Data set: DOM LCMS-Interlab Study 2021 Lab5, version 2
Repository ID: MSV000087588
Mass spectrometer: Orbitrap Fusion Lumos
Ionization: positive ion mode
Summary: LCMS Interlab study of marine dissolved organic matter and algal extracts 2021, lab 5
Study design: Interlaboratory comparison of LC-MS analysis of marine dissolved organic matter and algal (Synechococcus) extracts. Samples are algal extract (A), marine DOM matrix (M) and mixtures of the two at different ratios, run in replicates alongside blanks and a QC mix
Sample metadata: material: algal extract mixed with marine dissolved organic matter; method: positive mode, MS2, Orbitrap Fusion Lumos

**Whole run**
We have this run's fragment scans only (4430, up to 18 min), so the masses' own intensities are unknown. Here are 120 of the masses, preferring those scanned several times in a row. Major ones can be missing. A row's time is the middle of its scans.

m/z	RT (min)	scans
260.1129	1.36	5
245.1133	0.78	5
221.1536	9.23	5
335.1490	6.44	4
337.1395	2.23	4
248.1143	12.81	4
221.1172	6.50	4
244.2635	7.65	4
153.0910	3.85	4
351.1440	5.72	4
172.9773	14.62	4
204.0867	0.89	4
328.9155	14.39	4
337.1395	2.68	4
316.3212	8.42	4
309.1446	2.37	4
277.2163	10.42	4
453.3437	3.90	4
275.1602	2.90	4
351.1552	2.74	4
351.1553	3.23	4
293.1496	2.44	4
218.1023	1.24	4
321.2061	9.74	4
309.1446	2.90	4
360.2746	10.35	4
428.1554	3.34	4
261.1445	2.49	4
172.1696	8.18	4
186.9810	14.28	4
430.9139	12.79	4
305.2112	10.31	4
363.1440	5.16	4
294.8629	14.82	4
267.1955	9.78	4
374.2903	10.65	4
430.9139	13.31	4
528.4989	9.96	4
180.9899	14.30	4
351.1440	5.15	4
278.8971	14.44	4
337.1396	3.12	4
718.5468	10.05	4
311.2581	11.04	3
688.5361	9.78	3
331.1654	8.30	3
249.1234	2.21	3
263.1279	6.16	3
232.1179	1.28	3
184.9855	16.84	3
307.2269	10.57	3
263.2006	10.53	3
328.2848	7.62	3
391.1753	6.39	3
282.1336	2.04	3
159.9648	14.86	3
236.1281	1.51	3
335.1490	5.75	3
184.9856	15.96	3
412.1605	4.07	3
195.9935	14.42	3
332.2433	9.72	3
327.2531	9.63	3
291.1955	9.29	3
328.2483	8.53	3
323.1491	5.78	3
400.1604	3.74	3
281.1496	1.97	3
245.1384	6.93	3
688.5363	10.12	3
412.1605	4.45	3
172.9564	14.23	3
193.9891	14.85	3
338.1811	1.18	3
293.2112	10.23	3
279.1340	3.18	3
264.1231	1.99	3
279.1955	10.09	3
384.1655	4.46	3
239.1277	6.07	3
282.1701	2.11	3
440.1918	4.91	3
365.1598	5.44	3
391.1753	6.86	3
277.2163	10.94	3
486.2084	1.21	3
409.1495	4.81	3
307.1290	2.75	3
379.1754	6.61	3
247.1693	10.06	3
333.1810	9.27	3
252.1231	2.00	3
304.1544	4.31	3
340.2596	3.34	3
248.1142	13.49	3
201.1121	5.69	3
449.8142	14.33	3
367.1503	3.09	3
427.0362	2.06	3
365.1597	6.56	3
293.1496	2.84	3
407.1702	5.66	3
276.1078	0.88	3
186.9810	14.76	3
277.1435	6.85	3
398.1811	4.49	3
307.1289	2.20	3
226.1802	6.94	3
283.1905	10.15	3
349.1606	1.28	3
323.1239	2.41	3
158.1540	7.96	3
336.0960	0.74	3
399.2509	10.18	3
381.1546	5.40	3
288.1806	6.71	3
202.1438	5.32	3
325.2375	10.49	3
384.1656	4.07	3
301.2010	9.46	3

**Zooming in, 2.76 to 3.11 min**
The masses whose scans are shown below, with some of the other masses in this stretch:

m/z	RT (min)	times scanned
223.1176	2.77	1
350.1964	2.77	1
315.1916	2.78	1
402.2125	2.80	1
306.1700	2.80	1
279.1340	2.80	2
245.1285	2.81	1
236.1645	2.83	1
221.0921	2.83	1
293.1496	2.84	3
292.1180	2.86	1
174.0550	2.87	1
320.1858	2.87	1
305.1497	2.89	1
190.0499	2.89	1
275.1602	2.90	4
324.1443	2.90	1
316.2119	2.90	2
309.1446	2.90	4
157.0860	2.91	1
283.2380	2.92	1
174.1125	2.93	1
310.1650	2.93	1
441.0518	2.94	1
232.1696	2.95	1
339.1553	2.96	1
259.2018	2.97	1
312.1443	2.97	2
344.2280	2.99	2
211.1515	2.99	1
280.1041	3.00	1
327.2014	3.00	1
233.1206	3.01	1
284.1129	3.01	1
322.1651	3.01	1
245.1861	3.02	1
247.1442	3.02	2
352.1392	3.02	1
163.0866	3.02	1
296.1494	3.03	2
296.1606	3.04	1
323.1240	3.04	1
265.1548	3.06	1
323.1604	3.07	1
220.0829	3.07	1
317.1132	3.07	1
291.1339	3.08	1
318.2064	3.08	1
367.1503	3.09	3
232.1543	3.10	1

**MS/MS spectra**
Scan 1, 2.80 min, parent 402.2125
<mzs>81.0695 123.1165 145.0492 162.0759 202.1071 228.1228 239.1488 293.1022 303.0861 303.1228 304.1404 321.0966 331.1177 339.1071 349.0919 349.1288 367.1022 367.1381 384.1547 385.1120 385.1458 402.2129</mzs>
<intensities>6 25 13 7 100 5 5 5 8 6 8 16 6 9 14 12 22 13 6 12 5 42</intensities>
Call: Fragments with one fitting formula: 162.0759 C6H12NO4+, 145.0492 C6H9O4+, 123.1165 C9H15+, 81.0695 C6H9+. Tentative formulas, best first: C19H32NO8+, score 0.27.

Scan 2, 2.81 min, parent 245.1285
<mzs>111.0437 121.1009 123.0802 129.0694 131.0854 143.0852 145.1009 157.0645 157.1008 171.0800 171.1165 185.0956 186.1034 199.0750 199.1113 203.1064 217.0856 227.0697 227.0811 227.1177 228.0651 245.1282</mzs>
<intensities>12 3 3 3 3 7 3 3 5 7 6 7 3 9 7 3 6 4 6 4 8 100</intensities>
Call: Composition C14H17N2O2+; not identified further.
Peaks: 111.0437: C6H7O2+; 121.1009: C9H13+; 123.0802: C8H11O+; 129.0694: C10H9+; 131.0854: C10H11+; 143.0852: C11H11+; 145.1009: C11H13+; 157.0645: C11H9O+ (loss of C3H8N2O); 157.1008: C12H13+ (loss of C2H4N2O2); 171.0800: C12H11O+ (loss of C2H6N2O); 171.1165: C13H15+ (loss of CH2N2O2); 185.0956: C13H13O+ (loss of CH4N2O); 186.1034: C13H14O+•; 199.0750: C13H11O2+ (loss of CH6N2); 203.1064: C13H15O2+ (loss of CH2N2); 227.1177: C14H15N2O+ (loss of H2O); 245.1282: C14H17N2O2+ (precursor)

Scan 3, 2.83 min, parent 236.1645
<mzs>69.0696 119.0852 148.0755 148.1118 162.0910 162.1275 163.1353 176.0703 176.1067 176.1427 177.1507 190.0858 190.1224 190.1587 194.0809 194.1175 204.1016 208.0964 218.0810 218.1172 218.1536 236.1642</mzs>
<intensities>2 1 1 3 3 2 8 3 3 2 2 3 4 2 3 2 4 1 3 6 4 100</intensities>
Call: Ion C14H22NO2+, likely [M+H]+ of C14H21NO2; structure open.
Peaks: 69.0696: C5H9+; 119.0852: C9H11+; 148.0755: C9H10NO+ (loss of C5H12O); 148.1118: C10H14N+ (loss of C4H8O2); 162.0910: C10H12NO+ (loss of C4H10O); 162.1275: C11H16N+ (loss of C3H6O2); 163.1353: C11H17N+•; 176.1067: C11H14NO+ (loss of C3H8O); 176.1427: C12H18N+ (loss of C2H4O2); 177.1507: C12H19N+•; 190.1224: C12H16NO+ (loss of C2H6O); 190.1587: C13H20N+ (loss of CH2O2); 194.1175: C11H16NO2+ (loss of C3H6); 218.1536: C14H20NO+ (loss of H2O); 236.1642: C14H22NO2+ (precursor)

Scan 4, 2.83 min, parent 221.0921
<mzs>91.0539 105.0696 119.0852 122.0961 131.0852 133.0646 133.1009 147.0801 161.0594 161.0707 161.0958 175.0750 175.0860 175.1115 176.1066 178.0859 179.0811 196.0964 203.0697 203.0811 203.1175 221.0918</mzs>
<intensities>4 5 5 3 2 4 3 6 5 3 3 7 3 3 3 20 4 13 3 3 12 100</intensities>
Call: Ion formula probably C11H13N2O3+.
Peaks: 91.0539: C7H7+; 105.0696: C8H9+; 119.0852: C9H11+; 122.0961: C8H12N+ (loss of C3HNO3); 131.0852: C10H11+ (loss of CH2N2O3); 133.0646: C9H9O+ (loss of C2H4N2O2); 133.1009: C10H13+ (loss of CN2O3); 147.0801: C10H11O+ (loss of CH2N2O2); 161.0594: C10H9O2+ (loss of CH4N2O); 161.0707: C9H9N2O+ (loss of C2H4O2); 175.0860: C10H11N2O+ (loss of CH2O2); 178.0859: C10H12NO2+ (loss of HNCO); 179.0811: C9H11N2O2+ (loss of C2H2O); 203.0811: C11H11N2O2+ (loss of H2O); 221.0918: C11H13N2O3+ (precursor)

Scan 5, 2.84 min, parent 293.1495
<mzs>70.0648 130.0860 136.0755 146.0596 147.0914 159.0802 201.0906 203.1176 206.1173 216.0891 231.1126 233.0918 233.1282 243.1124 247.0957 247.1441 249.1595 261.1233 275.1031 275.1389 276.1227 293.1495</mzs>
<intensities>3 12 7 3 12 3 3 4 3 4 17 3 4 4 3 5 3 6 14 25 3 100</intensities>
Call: Ion formula probably C15H21N2O4+.
Peaks: 70.0648: C4H8N+; 130.0860: C6H12NO2+; 136.0755: C8H10NO+; 146.0596: C9H8NO+; 147.0914: C9H11N2+; 159.0802: C11H11O+; 201.0906: C13H13O2+ (loss of C2H8N2O2); 203.1176: C12H15N2O+ (loss of C3H6O3); 206.1173: C12H16NO2+ (loss of C3H5NO2); 216.0891: C12H12N2O2+•; 231.1126: C13H15N2O2+ (loss of C2H6O2); 233.0918: C12H13N2O3+ (loss of C3H8O); 233.1282: C13H17N2O2+ (loss of C2H4O2); 243.1124: C14H15N2O2+; 247.0957: C14H15O4+ (loss of CH6N2); 247.1441: C14H19N2O2+ (loss of CH2O2); 249.1595: C14H21N2O2+ (loss of CO2); 261.1233: C14H17N2O3+ (loss of CH4O); 275.1389: C15H19N2O3+ (loss of H2O); 276.1227: C15H18NO4+ (loss of NH3); 293.1495: C15H21N2O4+ (precursor)

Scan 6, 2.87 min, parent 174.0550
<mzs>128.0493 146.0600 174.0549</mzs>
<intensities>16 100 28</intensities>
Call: Ion C10H8NO2+, likely [M+H]+ of C10H7NO2; structure open.
Candidates for C10H7NO2 [M+H]+, with the chance of each: 2-quinolinecarboxylic acid, O=C(O)c1ccc2ccccc2n1: 0.34; N-Phenylmaleimide, O=C1C=CC(=O)N1c1ccccc1: 0.05; not listed: 0.61
Peaks: 128.0493: C9H6N+ (loss of CH2O2); 146.0600: C9H8NO+ (loss of CO); 174.0549: C10H8NO2+ (precursor)

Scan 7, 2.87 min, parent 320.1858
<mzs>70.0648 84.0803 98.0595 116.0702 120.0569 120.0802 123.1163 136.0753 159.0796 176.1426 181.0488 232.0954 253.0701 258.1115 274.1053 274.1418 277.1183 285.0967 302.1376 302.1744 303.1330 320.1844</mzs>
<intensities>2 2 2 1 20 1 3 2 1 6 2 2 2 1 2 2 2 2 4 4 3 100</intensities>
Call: Composition C18H26NO4+; not identified further.
Peaks: 70.0648: C4H8N+; 84.0803: C5H10N+; 98.0595: C5H8NO+; 116.0702: C5H10NO2+; 120.0569: C8H8O+•; 120.0802: C8H10N+; 123.1163: C9H15+; 136.0753: C8H10NO+; 159.0796: C11H11O+; 176.1426: C12H18N+; 181.0488: C9H9O4+; 232.0954: C13H14NO3+ (loss of C5H12O); 258.1115: C15H16NO3+; 302.1744: C18H24NO3+ (loss of H2O); 320.1844: C18H26NO4+ (precursor)

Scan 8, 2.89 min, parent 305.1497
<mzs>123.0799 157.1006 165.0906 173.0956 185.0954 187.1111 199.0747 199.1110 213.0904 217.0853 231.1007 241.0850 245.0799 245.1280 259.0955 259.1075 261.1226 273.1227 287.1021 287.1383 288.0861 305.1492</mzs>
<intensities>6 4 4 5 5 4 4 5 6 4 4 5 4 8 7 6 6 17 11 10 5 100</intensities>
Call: Ion C16H21N2O4+, likely [M+H]+ of C16H20N2O4; structure open.
Candidates for C16H20N2O4 [M+H]+, with the chance of each: Tomaymycin, CC=C1CC2C(OC)Nc3cc(O)c(OC)cc3C(=O)N2C1: 0.27; not listed: 0.73
Peaks: 123.0799: C8H11O+; 157.1006: C12H13+; 165.0906: C10H13O2+; 173.0956: C12H13O+; 185.0954: C13H13O+; 187.1111: C13H15O+; 199.0747: C13H11O2+; 199.1110: C14H15O+; 213.0904: C14H13O2+ (loss of C2H8N2O2); 217.0853: C13H13O3+ (loss of C3H8N2O); 231.1007: C14H15O3+ (loss of C2H6N2O); 241.0850: C15H13O3+; 245.0799: C14H13O4+ (loss of C2H8N2); 245.1280: C14H17N2O2+ (loss of C2H4O2); 259.0955: C15H15O4+ (loss of CH6N2); 259.1075: C14H15N2O3+ (loss of C2H6O); 261.1226: C14H17N2O3+ (loss of C2H4O); 273.1227: C15H17N2O3+ (loss of CH4O); 287.1383: C16H19N2O3+ (loss of H2O); 305.1492: C16H21N2O4+ (precursor)

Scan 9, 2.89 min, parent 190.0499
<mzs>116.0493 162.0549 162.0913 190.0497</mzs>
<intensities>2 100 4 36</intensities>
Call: [M+H]+ of C10H7NO3; best candidate, uncertain: Kynurenic acid, O=C(O)c1cc(=O)c2ccccc2[nH]1.
Candidates for C10H7NO3 [M+H]+, with the chance of each: Kynurenic acid, O=C(O)c1cc(=O)c2ccccc2[nH]1: 0.60; 8-hydroxy-2-quinolinecarboxylic acid, O=C(O)c1ccc2cccc(O)c2n1: 0.05; not listed: 0.35
Peaks: 162.0549: C9H8NO2+ (loss of CO); 190.0497: C10H8NO3+ (precursor)

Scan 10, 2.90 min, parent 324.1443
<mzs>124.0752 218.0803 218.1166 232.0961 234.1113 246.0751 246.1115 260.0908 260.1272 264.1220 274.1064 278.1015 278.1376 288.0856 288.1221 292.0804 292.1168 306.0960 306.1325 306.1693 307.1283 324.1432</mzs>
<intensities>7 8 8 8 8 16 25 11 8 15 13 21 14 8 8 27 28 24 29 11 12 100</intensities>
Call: Ion C16H22NO6+, likely [M+H]+ of C16H21NO6; structure open.
Peaks: 124.0752: C7H10NO+; 218.0803: C12H12NO3+; 218.1166: C13H16NO2+; 232.0961: C13H14NO3+ (loss of C3H8O3); 234.1113: C13H16NO3+ (loss of C3H6O3); 246.0751: C13H12NO4+; 246.1115: C14H16NO3+ (loss of C2H6O3); 260.0908: C14H14NO4+; 260.1272: C15H18NO3+ (loss of CH2O2 + H2O); 264.1220: C14H18NO4+ (loss of C2H4O2); 274.1064: C15H16NO4+; 278.1015: C14H16NO5+ (loss of C2H6O); 278.1376: C15H20NO4+ (loss of CH2O2); 288.1221: C16H18NO4+ (loss of 2 H2O); 292.1168: C15H18NO5+ (loss of CH4O); 306.1325: C16H20NO5+ (loss of H2O); 324.1432: C16H22NO6+ (precursor)

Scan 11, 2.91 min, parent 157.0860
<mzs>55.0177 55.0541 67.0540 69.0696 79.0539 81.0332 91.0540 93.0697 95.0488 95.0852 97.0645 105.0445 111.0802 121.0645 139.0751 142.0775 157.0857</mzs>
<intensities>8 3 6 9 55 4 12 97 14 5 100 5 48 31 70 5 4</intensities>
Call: Composition C8H13O3+; not identified further.
Peaks: 55.0177: C3H3O+; 67.0540: C5H7+ (loss of C3H6O3); 69.0696: C5H9+ (loss of C3H4O3); 79.0539: C6H7+ (loss of C2H6O3); 81.0332: C5H5O+ (loss of C3H8O2); 91.0540: C7H7+; 93.0697: C7H9+ (loss of CH2O2 + H2O); 95.0488: C6H7O+ (loss of C2H6O2); 95.0852: C7H11+ (loss of CH2O3); 97.0645: C6H9O+ (loss of C2H4O2); 111.0802: C7H11O+ (loss of CH2O2); 121.0645: C8H9O+ (loss of 2 H2O); 139.0751: C8H11O2+ (loss of H2O); 157.0857: C8H13O3+ (precursor)

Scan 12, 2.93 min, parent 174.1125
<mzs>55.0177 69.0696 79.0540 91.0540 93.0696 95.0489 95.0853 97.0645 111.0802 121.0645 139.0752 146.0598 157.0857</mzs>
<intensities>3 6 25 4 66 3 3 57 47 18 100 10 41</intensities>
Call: Ion C8H16NO3+, likely [M+NH4]+ of C8H12O3; structure open.
Peaks: 69.0696: C5H9+; 79.0540: C6H7+; 93.0696: C7H9+; 97.0645: C6H9O+ (loss of C2H7NO2); 111.0802: C7H11O+ (loss of CH5NO2); 121.0645: C8H9O+ (loss of 2 H2O + NH3); 139.0752: C8H11O2+ (loss of H2O + NH3); 157.0857: C8H13O3+ (loss of NH3)

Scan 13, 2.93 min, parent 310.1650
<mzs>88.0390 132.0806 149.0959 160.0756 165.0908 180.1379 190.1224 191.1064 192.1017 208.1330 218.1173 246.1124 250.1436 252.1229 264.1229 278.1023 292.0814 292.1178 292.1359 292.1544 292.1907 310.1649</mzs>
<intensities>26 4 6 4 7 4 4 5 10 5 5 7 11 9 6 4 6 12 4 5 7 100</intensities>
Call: Composition C16H24NO5+; not identified further.
Peaks: 88.0390: C3H6NO2+; 132.0806: C9H10N+; 149.0959: C10H13O+; 160.0756: C10H10NO+; 165.0908: C10H13O2+; 180.1379: C11H18NO+; 190.1224: C12H16NO+; 191.1064: C12H15O2+; 192.1017: C11H14NO2+; 208.1330: C12H18NO2+; 218.1173: C13H16NO2+ (loss of C3H8O3); 246.1124: C14H16NO3+; 250.1436: C14H20NO3+ (loss of C2H4O2); 252.1229: C13H18NO4+ (loss of C3H6O); 264.1229: C14H18NO4+ (loss of C2H6O); 292.1544: C16H22NO4+ (loss of H2O); 310.1649: C16H24NO5+ (precursor)

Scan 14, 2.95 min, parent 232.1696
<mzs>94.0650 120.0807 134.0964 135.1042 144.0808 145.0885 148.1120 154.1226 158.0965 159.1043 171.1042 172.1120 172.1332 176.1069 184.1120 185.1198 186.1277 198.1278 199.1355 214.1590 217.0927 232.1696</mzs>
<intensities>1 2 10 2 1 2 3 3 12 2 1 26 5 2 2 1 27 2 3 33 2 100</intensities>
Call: Ion C15H22NO+, likely [M+H]+ of C15H21NO; structure open.
Peaks: 120.0807: C8H10N+; 134.0964: C9H12N+ (loss of C6H10O); 148.1120: C10H14N+ (loss of C5H8O); 154.1226: C9H16NO+ (loss of C6H6); 158.0965: C11H12N+ (loss of C4H10O); 172.1120: C12H14N+ (loss of C3H8O); 176.1069: C11H14NO+ (loss of C4H8); 184.1120: C13H14N+; 186.1277: C13H16N+ (loss of C2H6O); 198.1278: C14H16N+; 214.1590: C15H20N+ (loss of H2O); 232.1696: C15H22NO+ (precursor)

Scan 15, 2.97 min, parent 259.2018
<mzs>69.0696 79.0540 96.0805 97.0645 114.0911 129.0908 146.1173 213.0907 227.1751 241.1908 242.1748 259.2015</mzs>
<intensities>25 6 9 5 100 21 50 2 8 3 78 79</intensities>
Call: Ion C13H27N2O3+, likely [M+H]+ of C13H26N2O3; structure open.
Candidates for C13H26N2O3 [M+H]+, with the chance of each: methyl 6-(6-aminohexanoylamino)hexanoate, COC(=O)CCCCCNC(=O)CCCCCN (in silico): 0.14; not listed: 0.86
Peaks: 69.0696: C5H9+; 79.0540: C6H7+; 96.0805: C6H10N+; 97.0645: C6H9O+; 114.0911: C6H12NO+; 129.0908: C7H13O2+; 146.1173: C7H16NO2+; 227.1751: C12H23N2O2+ (loss of CH4O); 242.1748: C13H24NO3+ (loss of NH3); 259.2015: C13H27N2O3+ (precursor)

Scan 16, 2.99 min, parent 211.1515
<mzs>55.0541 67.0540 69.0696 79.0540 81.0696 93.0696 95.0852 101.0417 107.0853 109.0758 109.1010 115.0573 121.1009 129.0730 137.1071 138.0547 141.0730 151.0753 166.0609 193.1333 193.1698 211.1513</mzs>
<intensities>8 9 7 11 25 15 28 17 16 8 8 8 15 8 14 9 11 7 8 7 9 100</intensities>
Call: Composition C13H23S+; not identified further.
Peaks: 55.0541: C4H7+; 67.0540: C5H7+; 69.0696: C5H9+; 79.0540: C6H7+; 81.0696: C6H9+; 93.0696: C7H9+; 95.0852: C7H11+; 101.0417: C5H9S+; 107.0853: C8H11+; 109.1010: C8H13+; 115.0573: C6H11S+ (loss of C7H12); 121.1009: C9H13+ (loss of C4H10S); 129.0730: C7H13S+ (loss of C6H10); 141.0730: C8H13S+ (loss of C5H10); 211.1513: C13H23S+ (precursor)

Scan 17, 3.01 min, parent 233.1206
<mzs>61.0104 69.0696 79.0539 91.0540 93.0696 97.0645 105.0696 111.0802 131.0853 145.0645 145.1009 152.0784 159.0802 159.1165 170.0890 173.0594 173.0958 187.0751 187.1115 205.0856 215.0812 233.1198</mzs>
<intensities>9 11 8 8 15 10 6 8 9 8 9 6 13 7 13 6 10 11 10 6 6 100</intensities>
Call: Fragments with one fitting formula: 111.0802 C7H11O+, 97.0645 C6H9O+, 69.0696 C5H9+.

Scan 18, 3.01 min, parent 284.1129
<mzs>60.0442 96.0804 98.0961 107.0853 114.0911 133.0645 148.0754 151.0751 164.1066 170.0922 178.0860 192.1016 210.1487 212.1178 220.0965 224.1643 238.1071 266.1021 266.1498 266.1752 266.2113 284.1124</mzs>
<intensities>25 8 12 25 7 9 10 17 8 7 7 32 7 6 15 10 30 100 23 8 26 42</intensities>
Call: Ion C13H18NO6+, likely [M+H]+ of C13H17NO6; structure open.
Peaks: 60.0442: C2H6NO+; 96.0804: C6H10N+; 98.0961: C6H12N+; 107.0853: C8H11+; 114.0911: C6H12NO+; 133.0645: C9H9O+; 148.0754: C9H10NO+; 151.0751: C9H11O2+; 164.1066: C10H14NO+; 178.0860: C10H12NO2+; 192.1016: C11H14NO2+ (loss of C2H4O4); 220.0965: C12H14NO3+ (loss of CH2O2 + H2O); 238.1071: C12H16NO4+ (loss of CH2O2); 266.1021: C13H16NO5+ (loss of H2O); 284.1124: C13H18NO6+ (precursor)

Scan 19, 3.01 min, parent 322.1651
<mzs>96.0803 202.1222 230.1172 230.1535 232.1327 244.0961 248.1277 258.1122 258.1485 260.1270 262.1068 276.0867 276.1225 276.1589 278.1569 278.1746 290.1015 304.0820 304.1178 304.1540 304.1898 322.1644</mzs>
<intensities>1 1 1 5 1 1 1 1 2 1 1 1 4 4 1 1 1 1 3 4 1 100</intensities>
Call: Ion C17H24NO5+, likely [M+H]+ of C17H23NO5; structure open.
Peaks: 96.0803: C6H10N+; 202.1222: C13H16NO+; 230.1172: C14H16NO2+ (loss of C3H8O3); 230.1535: C15H20NO+ (loss of C2H4O4); 232.1327: C14H18NO2+ (loss of C3H6O3); 244.0961: C14H14NO3+; 248.1277: C14H18NO3+ (loss of C3H6O2); 258.1122: C15H16NO3+; 258.1485: C16H20NO2+ (loss of CH2O2 + H2O); 260.1270: C15H18NO3+ (loss of C2H6O2); 262.1068: C14H16NO4+ (loss of C3H8O); 276.1225: C15H18NO4+ (loss of C2H6O); 276.1589: C16H22NO3+ (loss of CH2O2); 278.1746: C16H24NO3+ (loss of CO2); 304.1540: C17H22NO4+ (loss of H2O); 322.1644: C17H24NO5+ (precursor)

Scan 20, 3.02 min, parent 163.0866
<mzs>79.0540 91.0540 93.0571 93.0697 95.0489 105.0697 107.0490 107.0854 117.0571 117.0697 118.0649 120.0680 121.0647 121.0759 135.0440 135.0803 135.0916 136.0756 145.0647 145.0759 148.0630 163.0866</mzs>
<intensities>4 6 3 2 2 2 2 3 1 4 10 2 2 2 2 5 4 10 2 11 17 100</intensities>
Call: Composition C9H11N2O+; not identified further.
Peaks: 79.0540: C6H7+ (loss of C3H4N2O); 91.0540: C7H7+ (loss of C2H4N2O); 93.0571: C6H7N+•; 93.0697: C7H9+ (loss of C2H2N2O); 95.0489: C6H7O+ (loss of C3H4N2); 105.0697: C8H9+ (loss of CH2N2O); 107.0490: C7H7O+ (loss of C2H4N2); 107.0854: C8H11+ (loss of CN2O); 118.0649: C8H8N+ (loss of CH3NO); 121.0647: C8H9O+ (loss of CH2N2); 121.0759: C7H9N2+ (loss of C2H2O); 135.0916: C8H11N2+ (loss of CO); 136.0756: C8H10NO+ (loss of HCN); 145.0759: C9H9N2+ (loss of H2O); 148.0630: C8H8N2O+•; 163.0866: C9H11N2O+ (precursor)

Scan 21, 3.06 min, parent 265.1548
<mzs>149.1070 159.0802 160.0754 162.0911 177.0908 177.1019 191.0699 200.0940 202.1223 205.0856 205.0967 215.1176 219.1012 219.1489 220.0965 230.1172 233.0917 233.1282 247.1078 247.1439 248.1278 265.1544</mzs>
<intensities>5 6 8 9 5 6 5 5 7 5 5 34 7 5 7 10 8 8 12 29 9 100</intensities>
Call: Composition C14H21N2O3+; not identified further.
Peaks: 149.1070: C9H13N2+; 159.0802: C11H11O+; 160.0754: C10H10NO+; 162.0911: C10H12NO+; 177.0908: C11H13O2+ (loss of C3H8N2O); 177.1019: C10H13N2O+ (loss of C4H8O2); 191.0699: C11H11O3+ (loss of C3H10N2); 200.0940: C12H12N2O+•; 202.1223: C13H16NO+ (loss of CH5NO2); 205.0856: C12H13O3+ (loss of C2H8N2); 205.0967: C11H13N2O2+ (loss of C3H8O); 215.1176: C13H15N2O+; 219.1012: C13H15O3+ (loss of CH6N2); 219.1489: C13H19N2O+ (loss of CH2O2); 220.0965: C12H14NO3+ (loss of C2H7N); 230.1172: C14H16NO2+ (loss of H2O + NH3); 233.1282: C13H17N2O2+ (loss of CH4O); 247.1439: C14H19N2O2+ (loss of H2O); 248.1278: C14H18NO3+ (loss of NH3); 265.1544: C14H21N2O3+ (precursor)

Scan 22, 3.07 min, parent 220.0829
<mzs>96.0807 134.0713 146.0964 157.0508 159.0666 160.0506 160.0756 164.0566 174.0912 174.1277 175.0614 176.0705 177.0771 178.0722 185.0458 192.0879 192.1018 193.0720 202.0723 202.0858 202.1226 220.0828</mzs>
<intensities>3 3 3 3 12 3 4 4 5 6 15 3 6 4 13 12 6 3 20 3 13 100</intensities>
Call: [M+H]+ of C9H9N5O2; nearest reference c12ncc(C(=O)CC)nc1c(=O)nc(N)[nH]2, or a close isomer.
Peaks: 134.0713: C7H8N3+ (loss of C2H2N2O2); 157.0508: C8H5N4+ (loss of CH5NO2); 159.0666: C8H7N4+ (loss of CH3NO2); 160.0506: C8H6N3O+ (loss of CH4N2O); 164.0566: C6H6N5O+ (loss of C3H4O); 175.0614: C8H7N4O+ (loss of CH3NO); 177.0771: C8H9N4O+ (loss of HNCO); 178.0722: C7H8N5O+ (loss of C2H2O); 185.0458: C9H5N4O+ (loss of H2O + NH3); 192.0879: C8H10N5O+ (loss of CO); 193.0720: C8H9N4O2+ (loss of HCN); 202.0723: C9H8N5O+ (loss of H2O); 220.0828: C9H10N5O2+ (precursor)

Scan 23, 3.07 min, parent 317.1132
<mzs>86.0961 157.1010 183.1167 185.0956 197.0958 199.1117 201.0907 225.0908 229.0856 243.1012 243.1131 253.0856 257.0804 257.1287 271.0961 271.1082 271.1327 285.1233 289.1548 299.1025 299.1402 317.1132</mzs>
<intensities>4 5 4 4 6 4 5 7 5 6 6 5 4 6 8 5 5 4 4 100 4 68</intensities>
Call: Level 4: C16H17N2O5+.
Peaks: 157.1010: C12H13+; 183.1167: C14H15+; 185.0956: C13H13O+; 197.0958: C14H13O+; 201.0907: C13H13O2+; 225.0908: C15H13O2+ (loss of CH4N2O3); 229.0856: C14H13O3+ (loss of C2H4N2O2); 243.1012: C15H15O3+ (loss of CH2N2O2); 243.1131: C14H15N2O2+ (loss of C2H2O3); 299.1025: C16H15N2O4+ (loss of H2O); 317.1132: C16H17N2O5+ (precursor)

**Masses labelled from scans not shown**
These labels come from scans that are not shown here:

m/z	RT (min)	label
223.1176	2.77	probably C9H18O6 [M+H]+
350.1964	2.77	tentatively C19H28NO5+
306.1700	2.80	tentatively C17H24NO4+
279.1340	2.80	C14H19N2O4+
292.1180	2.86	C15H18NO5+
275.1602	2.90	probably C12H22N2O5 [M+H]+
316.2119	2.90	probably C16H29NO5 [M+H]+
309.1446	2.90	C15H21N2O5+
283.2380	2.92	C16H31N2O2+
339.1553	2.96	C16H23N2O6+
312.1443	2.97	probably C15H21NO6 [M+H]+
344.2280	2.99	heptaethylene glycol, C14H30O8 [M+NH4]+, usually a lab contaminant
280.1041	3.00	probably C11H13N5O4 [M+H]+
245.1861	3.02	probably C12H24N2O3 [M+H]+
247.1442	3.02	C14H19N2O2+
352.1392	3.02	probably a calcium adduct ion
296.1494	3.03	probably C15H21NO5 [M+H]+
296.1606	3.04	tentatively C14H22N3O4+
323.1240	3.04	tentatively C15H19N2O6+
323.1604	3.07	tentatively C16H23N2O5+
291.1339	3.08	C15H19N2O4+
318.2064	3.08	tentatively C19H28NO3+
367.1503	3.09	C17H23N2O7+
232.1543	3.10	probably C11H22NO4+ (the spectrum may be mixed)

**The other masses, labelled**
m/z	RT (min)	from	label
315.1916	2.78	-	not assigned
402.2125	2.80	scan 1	not assigned
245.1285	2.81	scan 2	C14H17N2O2+
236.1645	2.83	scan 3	probably C14H21NO2 [M+H]+
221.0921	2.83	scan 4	tentatively C11H13N2O3+
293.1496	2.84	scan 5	tentatively C15H21N2O4+
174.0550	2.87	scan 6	probably C10H7NO2 [M+H]+
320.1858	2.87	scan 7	C18H26NO4+
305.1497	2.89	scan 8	probably C16H20N2O4 [M+H]+
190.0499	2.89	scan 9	tentatively Kynurenic acid, C10H7NO3 [M+H]+
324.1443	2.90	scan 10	probably C16H21NO6 [M+H]+
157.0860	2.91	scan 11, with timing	probably [M+H]+ of the molecule that gives 174.1125 (C8H12O3)
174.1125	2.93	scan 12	probably C8H12O3 [M+NH4]+
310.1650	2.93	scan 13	C16H24NO5+
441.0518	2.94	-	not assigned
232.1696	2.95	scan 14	probably C15H21NO [M+H]+
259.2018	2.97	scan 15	probably C13H26N2O3 [M+H]+
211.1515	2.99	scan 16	C13H23S+
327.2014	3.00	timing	probably [M+H]+ of the molecule that gives 344.2280 (heptaethylene glycol), usually a lab contaminant
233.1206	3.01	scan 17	not assigned
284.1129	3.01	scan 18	probably C13H17NO6 [M+H]+
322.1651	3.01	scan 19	probably C17H23NO5 [M+H]+
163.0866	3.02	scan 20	C9H11N2O+
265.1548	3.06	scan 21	C14H21N2O3+
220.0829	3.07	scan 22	tentatively CCC(=O)c1cnc2[nH]c(N)nc(=O)c2n1 or an isomer, C9H9N5O2 [M+H]+
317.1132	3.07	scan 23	C16H17N2O5+

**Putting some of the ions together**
- At 2.93 min, 2 masses probably come from one molecule, C8H12O3: 174.1125 [M+NH4]+ and 157.0860 [M+H]+.
- At 2.99 min, 2 masses probably come from one molecule, heptaethylene glycol (C14H30O8), usually a lab contaminant: 344.2280 [M+NH4]+ and 327.2014 [M+H]+.